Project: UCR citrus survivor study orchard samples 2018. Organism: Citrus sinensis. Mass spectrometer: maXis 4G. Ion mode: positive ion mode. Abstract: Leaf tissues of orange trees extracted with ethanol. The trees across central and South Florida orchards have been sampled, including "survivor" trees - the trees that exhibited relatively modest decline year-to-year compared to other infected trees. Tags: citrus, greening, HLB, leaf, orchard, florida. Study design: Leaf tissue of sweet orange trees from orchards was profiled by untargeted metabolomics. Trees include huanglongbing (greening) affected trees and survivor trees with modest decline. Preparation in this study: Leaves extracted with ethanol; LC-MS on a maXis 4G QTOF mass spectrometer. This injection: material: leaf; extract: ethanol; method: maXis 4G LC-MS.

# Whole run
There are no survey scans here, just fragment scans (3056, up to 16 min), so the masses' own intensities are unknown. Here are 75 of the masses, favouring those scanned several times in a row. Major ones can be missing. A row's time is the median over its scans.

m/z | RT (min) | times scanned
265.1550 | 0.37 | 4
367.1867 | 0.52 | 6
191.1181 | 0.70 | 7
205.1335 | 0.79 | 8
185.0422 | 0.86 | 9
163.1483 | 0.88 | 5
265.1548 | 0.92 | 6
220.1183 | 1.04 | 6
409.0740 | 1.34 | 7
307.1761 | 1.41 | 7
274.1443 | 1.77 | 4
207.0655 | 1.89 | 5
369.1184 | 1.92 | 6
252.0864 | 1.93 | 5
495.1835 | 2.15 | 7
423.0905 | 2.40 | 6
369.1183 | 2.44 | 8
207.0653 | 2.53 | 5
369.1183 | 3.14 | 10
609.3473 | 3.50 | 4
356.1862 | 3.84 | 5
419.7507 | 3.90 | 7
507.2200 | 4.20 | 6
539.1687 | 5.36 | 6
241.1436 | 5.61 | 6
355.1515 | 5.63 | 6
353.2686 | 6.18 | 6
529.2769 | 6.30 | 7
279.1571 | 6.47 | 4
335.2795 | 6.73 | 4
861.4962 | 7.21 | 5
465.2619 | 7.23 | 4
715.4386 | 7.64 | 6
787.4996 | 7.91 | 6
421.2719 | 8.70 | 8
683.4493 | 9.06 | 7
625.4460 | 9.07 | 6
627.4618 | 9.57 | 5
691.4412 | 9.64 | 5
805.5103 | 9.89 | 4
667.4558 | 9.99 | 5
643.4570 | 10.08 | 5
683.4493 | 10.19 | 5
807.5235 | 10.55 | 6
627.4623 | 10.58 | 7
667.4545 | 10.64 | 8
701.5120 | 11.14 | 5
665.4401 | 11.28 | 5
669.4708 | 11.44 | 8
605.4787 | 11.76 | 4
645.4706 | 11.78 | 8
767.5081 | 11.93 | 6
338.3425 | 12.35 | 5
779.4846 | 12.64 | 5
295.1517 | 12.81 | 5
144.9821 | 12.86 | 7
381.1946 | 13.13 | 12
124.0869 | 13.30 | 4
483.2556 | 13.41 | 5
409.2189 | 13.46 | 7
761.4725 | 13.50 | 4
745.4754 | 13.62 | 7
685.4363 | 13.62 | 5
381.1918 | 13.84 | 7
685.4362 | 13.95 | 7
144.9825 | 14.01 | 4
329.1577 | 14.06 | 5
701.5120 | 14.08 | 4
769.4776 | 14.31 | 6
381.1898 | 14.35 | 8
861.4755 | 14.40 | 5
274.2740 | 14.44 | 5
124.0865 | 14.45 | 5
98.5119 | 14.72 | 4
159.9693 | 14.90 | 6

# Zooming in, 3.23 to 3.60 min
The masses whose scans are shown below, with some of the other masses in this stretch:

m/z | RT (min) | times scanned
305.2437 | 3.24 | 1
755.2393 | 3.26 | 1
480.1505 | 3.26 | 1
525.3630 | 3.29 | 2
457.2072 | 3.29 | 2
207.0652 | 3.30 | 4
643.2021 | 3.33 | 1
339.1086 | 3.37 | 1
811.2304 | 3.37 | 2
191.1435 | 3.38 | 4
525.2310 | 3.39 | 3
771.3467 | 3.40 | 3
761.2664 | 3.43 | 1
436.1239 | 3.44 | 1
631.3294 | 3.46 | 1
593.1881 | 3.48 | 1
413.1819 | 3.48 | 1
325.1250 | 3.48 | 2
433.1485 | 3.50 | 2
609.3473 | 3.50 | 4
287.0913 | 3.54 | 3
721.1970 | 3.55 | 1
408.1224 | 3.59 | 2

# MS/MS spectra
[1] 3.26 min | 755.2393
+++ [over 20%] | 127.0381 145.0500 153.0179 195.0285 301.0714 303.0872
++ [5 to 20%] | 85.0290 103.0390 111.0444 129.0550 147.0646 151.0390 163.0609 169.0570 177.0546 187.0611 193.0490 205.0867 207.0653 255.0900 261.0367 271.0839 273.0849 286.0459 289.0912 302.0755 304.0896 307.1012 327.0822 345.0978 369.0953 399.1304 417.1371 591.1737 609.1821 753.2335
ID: Level 3: C34H42O19 | [M+H]+ | COc1cc(C2CC(=O)c3c(O)cc(OC4OC(COC(=O)CC(C)(O)CC(=O)O)C(O)C(O)C4OC4OC(C)C(O)C(O)C4O)cc3O2)ccc1O or isomer.
Peak formulas, by exact mass: 85.0290 C4H5O2+; 103.0390 C4H7O3+; 111.0444 C6H7O2+; 127.0381 C6H7O3+; 129.0550 C6H9O3+; 145.0500 C6H9O4+; 147.0646 C6H11O4+; 151.0390 C8H7O3+; 153.0179 C7H5O4+; 163.0609 C6H11O5+; 177.0546 C10H9O3+; 187.0611 C8H11O5+; 195.0285 C9H7O5+; 289.0912 C12H17O8+; 303.0872 C16H15O6+; 307.1012 C12H19O9+; 345.0978 C18H17O7+; 369.0953 C20H17O7+; 399.1304 C18H23O10+; 417.1371 C18H25O11+; 609.1821 C28H33O15+

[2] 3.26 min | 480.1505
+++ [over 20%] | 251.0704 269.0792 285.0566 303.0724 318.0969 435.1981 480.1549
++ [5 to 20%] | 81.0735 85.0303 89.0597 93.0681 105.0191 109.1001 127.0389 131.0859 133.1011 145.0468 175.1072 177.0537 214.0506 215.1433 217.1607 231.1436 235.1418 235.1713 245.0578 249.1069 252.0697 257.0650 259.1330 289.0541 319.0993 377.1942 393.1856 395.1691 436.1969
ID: Tentative composition C22H26NO11+. Confidence 0.83.
Peak formulas, by exact mass: 89.0597 C4H9O2+; 105.0191 C3H5O4+; 127.0389 C6H7O3+; 131.0859 C10H11+; 133.1011 C10H13+; 177.0537 C10H9O3+; 214.0506 C12H8NO3+; 215.1433 C15H19O+; 251.0704 C16H11O3+; 257.0650 C11H13O7+; 259.1330 C16H19O3+; 269.0792 C16H13O4+; 289.0541 C11H13O9+; 303.0724 C12H15O9+; 318.0969 C16H16NO6+; 480.1549 C22H26NO11+ (precursor)

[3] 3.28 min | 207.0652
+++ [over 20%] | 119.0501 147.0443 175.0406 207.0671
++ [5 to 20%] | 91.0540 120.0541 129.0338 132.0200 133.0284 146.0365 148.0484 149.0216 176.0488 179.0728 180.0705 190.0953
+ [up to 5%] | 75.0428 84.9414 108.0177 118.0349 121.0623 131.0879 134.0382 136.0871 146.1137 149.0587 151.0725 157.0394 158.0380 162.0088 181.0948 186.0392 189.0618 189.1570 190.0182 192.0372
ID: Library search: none. Formula: undetermined. Losses from the precursor: C2H4O2 to 147.0443. Low-mass fragments fit 91.0540 C7H7+. Often a marker: 91.0540 (benzyl or tropylium); isomers are possible.

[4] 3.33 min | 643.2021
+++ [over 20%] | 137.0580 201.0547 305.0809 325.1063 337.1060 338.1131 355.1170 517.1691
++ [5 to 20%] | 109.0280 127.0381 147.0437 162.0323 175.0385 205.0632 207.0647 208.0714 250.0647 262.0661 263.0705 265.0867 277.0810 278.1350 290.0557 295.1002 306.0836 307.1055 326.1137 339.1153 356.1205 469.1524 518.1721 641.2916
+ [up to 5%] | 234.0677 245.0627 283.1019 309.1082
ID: Composition C32H35O14+; not identified further. Confidence 0.98. Class: 2-arylbenzofuran flavonoids.
Peak formulas, by exact mass: 109.0280 C6H5O2+; 127.0381 C6H7O3+; 147.0437 C9H7O2+; 175.0385 C10H7O3+; 201.0547 C12H9O3+; 207.0647 C11H11O4+; 263.0705 C17H11O3+; 265.0867 C17H13O3+; 283.1019 C10H19O9+; 290.0557 C18H10O4+•; 305.0809 C19H13O4+; 325.1063 C19H17O5+; 337.1060 C20H17O5+; 338.1131 C20H18O5+•; 355.1170 C20H19O6+; 517.1691 C26H29O11+

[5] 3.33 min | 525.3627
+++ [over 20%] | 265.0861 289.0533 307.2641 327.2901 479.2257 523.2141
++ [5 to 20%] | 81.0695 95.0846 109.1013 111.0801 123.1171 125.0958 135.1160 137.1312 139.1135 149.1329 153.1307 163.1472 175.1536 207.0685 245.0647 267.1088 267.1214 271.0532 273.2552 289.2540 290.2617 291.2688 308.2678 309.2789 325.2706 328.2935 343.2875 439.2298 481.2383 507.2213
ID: Tentative composition C26H53O10+. A better scan would help confirm this. Much of the strong signal is not assigned to this ion.

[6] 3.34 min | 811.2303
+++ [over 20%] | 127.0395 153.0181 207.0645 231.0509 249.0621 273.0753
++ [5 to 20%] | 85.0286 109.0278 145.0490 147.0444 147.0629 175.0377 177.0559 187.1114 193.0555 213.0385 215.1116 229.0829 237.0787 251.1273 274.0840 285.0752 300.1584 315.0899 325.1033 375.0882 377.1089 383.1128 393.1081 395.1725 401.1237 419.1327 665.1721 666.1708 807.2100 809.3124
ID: Ion C36H43O21+, likely [M+H]+ of C36H42O21; structure open. Confidence 0.85.
Peak formulas, by exact mass: 85.0286 C4H5O2+; 109.0278 C6H5O2+; 127.0395 C6H7O3+; 145.0490 C6H9O4+; 147.0444 C9H7O2+; 153.0181 C7H5O4+; 187.1114 C13H15O+; 207.0645 C11H11O4+; 213.0385 C9H9O6+; 231.0509 C9H11O7+; 251.1273 C14H19O4+; 273.0753 C15H13O5+; 285.0752 C16H13O5+; 375.0882 C22H15O6+; 377.1089 C15H21O11+; 383.1128 C21H19O7+; 401.1237 C21H21O8+; 419.1327 C21H23O9+; 665.1721 C30H33O17+

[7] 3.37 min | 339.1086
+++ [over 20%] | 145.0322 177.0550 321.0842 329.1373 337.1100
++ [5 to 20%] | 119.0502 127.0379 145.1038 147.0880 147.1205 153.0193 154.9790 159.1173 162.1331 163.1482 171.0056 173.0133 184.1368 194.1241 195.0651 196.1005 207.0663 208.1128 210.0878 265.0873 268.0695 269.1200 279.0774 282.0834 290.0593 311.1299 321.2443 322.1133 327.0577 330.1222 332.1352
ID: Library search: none. Formula: undetermined. Losses from the precursor: C5H8O4 to 207.0663, C6H10O5 to 177.0550. Low-mass fragments fit 163.1482 C12H19+.

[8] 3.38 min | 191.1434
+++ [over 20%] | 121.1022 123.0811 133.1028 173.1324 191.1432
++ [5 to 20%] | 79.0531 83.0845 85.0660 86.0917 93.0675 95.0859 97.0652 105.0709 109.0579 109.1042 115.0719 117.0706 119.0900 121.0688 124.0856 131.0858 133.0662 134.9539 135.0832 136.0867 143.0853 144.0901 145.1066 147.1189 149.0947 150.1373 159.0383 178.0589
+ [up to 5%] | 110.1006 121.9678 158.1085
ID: Composition C13H19O+; not identified further. A better scan would help confirm this. Confidence 0.98.
Peak formulas, by exact mass: 95.0859 C7H11+; 97.0652 C6H9O+; 117.0706 C9H9+; 123.0811 C8H11O+; 131.0858 C10H11+; 143.0853 C11H11+; 173.1324 C13H17+; 191.1432 C13H19O+ (precursor)
Ranked candidates for C13H18O [M+H]+: 4-(2,6,6-trimethylcyclohex-2-en-1-ylidene)but-3-en-2-one, CC(=O)C=C=C1C(C)=CCCC1(C)C: 0.11; 4-(6,6-dimethyl-2-bicyclo[3.1.1]hept-2-enyl)but-3-en-2-one, CC(=O)C=CC1=CCC2CC1C2(C)C: 0.04; other: 0.85

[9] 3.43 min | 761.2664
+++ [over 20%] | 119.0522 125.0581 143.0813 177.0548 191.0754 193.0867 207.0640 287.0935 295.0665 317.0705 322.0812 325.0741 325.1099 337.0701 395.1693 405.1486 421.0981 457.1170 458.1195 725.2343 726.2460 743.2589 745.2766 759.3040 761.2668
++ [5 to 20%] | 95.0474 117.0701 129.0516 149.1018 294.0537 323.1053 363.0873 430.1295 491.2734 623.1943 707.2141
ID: Ion C37H45O17+, likely [M+H]+ of C37H44O17; structure open. A better scan would help confirm this. Confidence 0.73.
Peak formulas, by exact mass: 117.0701 C9H9+; 177.0548 C10H9O3+; 193.0867 C11H13O3+; 207.0640 C11H11O4+; 294.0537 C17H10O5+•; 295.0665 C10H15O10+; 317.0705 C9H17O12+; 323.1053 C23H15O2+; 337.0701 C19H13O6+; 363.0873 C21H15O6+; 395.1693 C20H27O8+; 405.1486 C28H21O3+; 421.0981 C16H21O13+; 457.1170 C16H25O15+; 458.1195 C23H22O10+•; 623.1943 C29H35O15+; 707.2141 C33H39O17+; 761.2668 C37H45O17+ (precursor)

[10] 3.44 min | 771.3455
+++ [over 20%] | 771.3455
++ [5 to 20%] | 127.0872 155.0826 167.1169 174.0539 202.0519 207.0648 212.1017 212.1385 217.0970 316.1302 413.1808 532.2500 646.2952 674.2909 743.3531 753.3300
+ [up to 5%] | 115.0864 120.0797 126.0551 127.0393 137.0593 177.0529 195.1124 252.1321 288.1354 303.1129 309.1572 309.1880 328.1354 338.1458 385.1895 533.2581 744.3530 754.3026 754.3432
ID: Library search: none. Formula: undetermined. Losses from the precursor: CO to 743.3531. Low-mass fragments fit 127.0872 C6H11N2O+, 127.0393 C6H7O3+, 126.0551 C6H8NO2+, 115.0864 C5H11N2O+.

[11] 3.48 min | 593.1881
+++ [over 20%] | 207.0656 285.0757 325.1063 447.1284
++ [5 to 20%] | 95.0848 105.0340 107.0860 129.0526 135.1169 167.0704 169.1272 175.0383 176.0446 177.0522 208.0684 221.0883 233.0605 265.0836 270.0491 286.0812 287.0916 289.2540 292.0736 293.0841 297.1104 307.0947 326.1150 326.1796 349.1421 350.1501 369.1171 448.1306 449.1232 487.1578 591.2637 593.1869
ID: Composition C28H33O14+; not identified further. Confidence 0.98.
Peak formulas, by exact mass: 95.0848 C7H11+; 105.0340 C7H5O+; 107.0860 C8H11+; 135.1169 C10H15+; 167.0704 C9H11O3+; 175.0383 C10H7O3+; 207.0656 C11H11O4+; 233.0605 C16H9O2+; 285.0757 C16H13O5+; 287.0916 C16H15O5+; 297.1104 C18H17O4+; 307.0947 C19H15O4+; 325.1063 C19H17O5+; 326.1150 C19H18O5+•; 349.1421 C22H21O4+; 369.1171 C17H21O9+; 447.1284 C22H23O10+; 449.1232 C25H21O8+; 487.1578 C25H27O10+; 593.1869 C28H33O14+ (precursor)

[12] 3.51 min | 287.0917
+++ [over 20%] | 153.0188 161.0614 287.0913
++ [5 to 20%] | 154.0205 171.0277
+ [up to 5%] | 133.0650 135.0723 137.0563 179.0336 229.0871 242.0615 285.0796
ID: [M+H]+ of isosakuranetin (C16H14O5); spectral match. COc1ccc(C2CC(=O)c3c(O)cc(O)cc3O2)cc1 A positional isomer or stereoisomer could give the same spectrum.
Peak formulas, by exact mass: 133.0650 C9H9O+; 153.0188 C7H5O4+; 179.0336 C9H7O4+; 287.0913 C16H15O5+ (precursor)

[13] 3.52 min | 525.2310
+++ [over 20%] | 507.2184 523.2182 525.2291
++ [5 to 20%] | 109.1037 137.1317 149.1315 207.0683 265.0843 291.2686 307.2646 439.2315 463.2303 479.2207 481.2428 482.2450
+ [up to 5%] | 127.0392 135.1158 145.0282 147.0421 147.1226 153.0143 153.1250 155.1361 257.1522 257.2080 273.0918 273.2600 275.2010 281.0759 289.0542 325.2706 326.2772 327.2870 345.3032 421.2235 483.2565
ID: Composition C24H38NaO11+; not identified further. Confidence 0.91.
Peak formulas, by exact mass: 127.0392 C6H7O3+; 135.1158 C10H15+; 137.1317 C10H17+; 145.0282 C9H5O2+; 147.0421 C7H8NaO2+; 149.1315 C11H17+; 153.1250 C8H18NaO+; 273.0918 C19H13O2+; 275.2010 C18H27O2+; 291.2686 C20H35O+; 307.2646 C20H35O2+; 421.2235 C23H33O7+; 463.2303 C23H36NaO8+; 481.2428 C23H38NaO9+; 507.2184 C24H36NaO10+; 525.2291 C24H38NaO11+ (precursor)

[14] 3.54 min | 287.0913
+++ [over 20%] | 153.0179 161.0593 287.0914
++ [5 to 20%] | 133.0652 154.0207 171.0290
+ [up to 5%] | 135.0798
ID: Level 2: isosakuranetin | C16H14O5 | [M+H]+ | COc1ccc(C2CC(=O)c3c(O)cc(O)cc3O2)cc1.
Peak formulas, by exact mass: 133.0652 C9H9O+; 135.0798 C9H11O+; 153.0179 C7H5O4+; 161.0593 C10H9O2+; 171.0290 C7H7O5+; 287.0914 C16H15O5+ (precursor)

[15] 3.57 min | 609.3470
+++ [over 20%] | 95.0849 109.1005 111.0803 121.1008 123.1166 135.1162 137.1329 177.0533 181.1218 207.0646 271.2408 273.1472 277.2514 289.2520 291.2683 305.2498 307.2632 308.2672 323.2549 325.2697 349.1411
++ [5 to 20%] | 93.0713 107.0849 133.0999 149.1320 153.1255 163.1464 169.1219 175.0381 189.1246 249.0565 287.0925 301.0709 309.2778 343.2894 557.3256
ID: Tentative composition C29H53O13+. This ion alone may not settle the call. Confidence 0.72.
Peak formulas, by exact mass: 95.0849 C7H11+; 107.0849 C8H11+; 109.1005 C8H13+; 111.0803 C7H11O+; 121.1008 C9H13+; 123.1166 C9H15+; 135.1162 C10H15+; 137.1329 C10H17+; 149.1320 C11H17+; 169.1219 C10H17O2+; 175.0381 C10H7O3+; 181.1218 C11H17O2+; 207.0646 C11H11O4+; 271.2408 C20H31+; 273.1472 C17H21O3+; 277.2514 C19H33O+; 287.0925 C16H15O5+; 289.2520 C20H33O+; 291.2683 C20H35O+; 301.0709 C16H13O6+; 307.2632 C20H35O2+; 309.2778 C20H37O2+

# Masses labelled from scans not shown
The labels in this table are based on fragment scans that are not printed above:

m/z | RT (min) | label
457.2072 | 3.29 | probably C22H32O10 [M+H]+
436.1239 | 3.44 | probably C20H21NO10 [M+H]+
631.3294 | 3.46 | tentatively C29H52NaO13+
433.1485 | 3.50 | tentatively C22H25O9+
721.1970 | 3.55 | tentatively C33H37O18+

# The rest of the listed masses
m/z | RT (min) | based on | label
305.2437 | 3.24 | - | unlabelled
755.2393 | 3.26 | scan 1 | tentatively COc1cc(C2CC(=O)c3c(O)cc(OC4OC(COC(=O)CC(C)(O)CC(=O)O)C(O)C(O)C4OC4OC(C)C(O)C(O)C4O)cc3O2)ccc1O or an isomer, C34H42O19 [M+H]+
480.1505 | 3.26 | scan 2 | tentatively C22H26NO11+
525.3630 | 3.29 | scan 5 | tentatively C26H53O10+ (the spectrum may be mixed)
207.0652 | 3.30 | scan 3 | unlabelled
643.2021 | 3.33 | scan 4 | C32H35O14+
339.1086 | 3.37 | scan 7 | unlabelled
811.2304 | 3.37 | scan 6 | probably C36H42O21 [M+H]+
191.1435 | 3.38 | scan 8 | probably C13H19O+
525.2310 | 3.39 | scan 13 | C24H38NaO11+
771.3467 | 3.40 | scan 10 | unlabelled
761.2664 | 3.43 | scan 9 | probably C37H44O17 [M+H]+
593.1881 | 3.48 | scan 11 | C28H33O14+
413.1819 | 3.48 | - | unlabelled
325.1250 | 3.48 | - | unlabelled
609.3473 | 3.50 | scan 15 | tentatively C29H53O13+
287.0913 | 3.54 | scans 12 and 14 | putatively isosakuranetin, C16H14O5 [M+H]+
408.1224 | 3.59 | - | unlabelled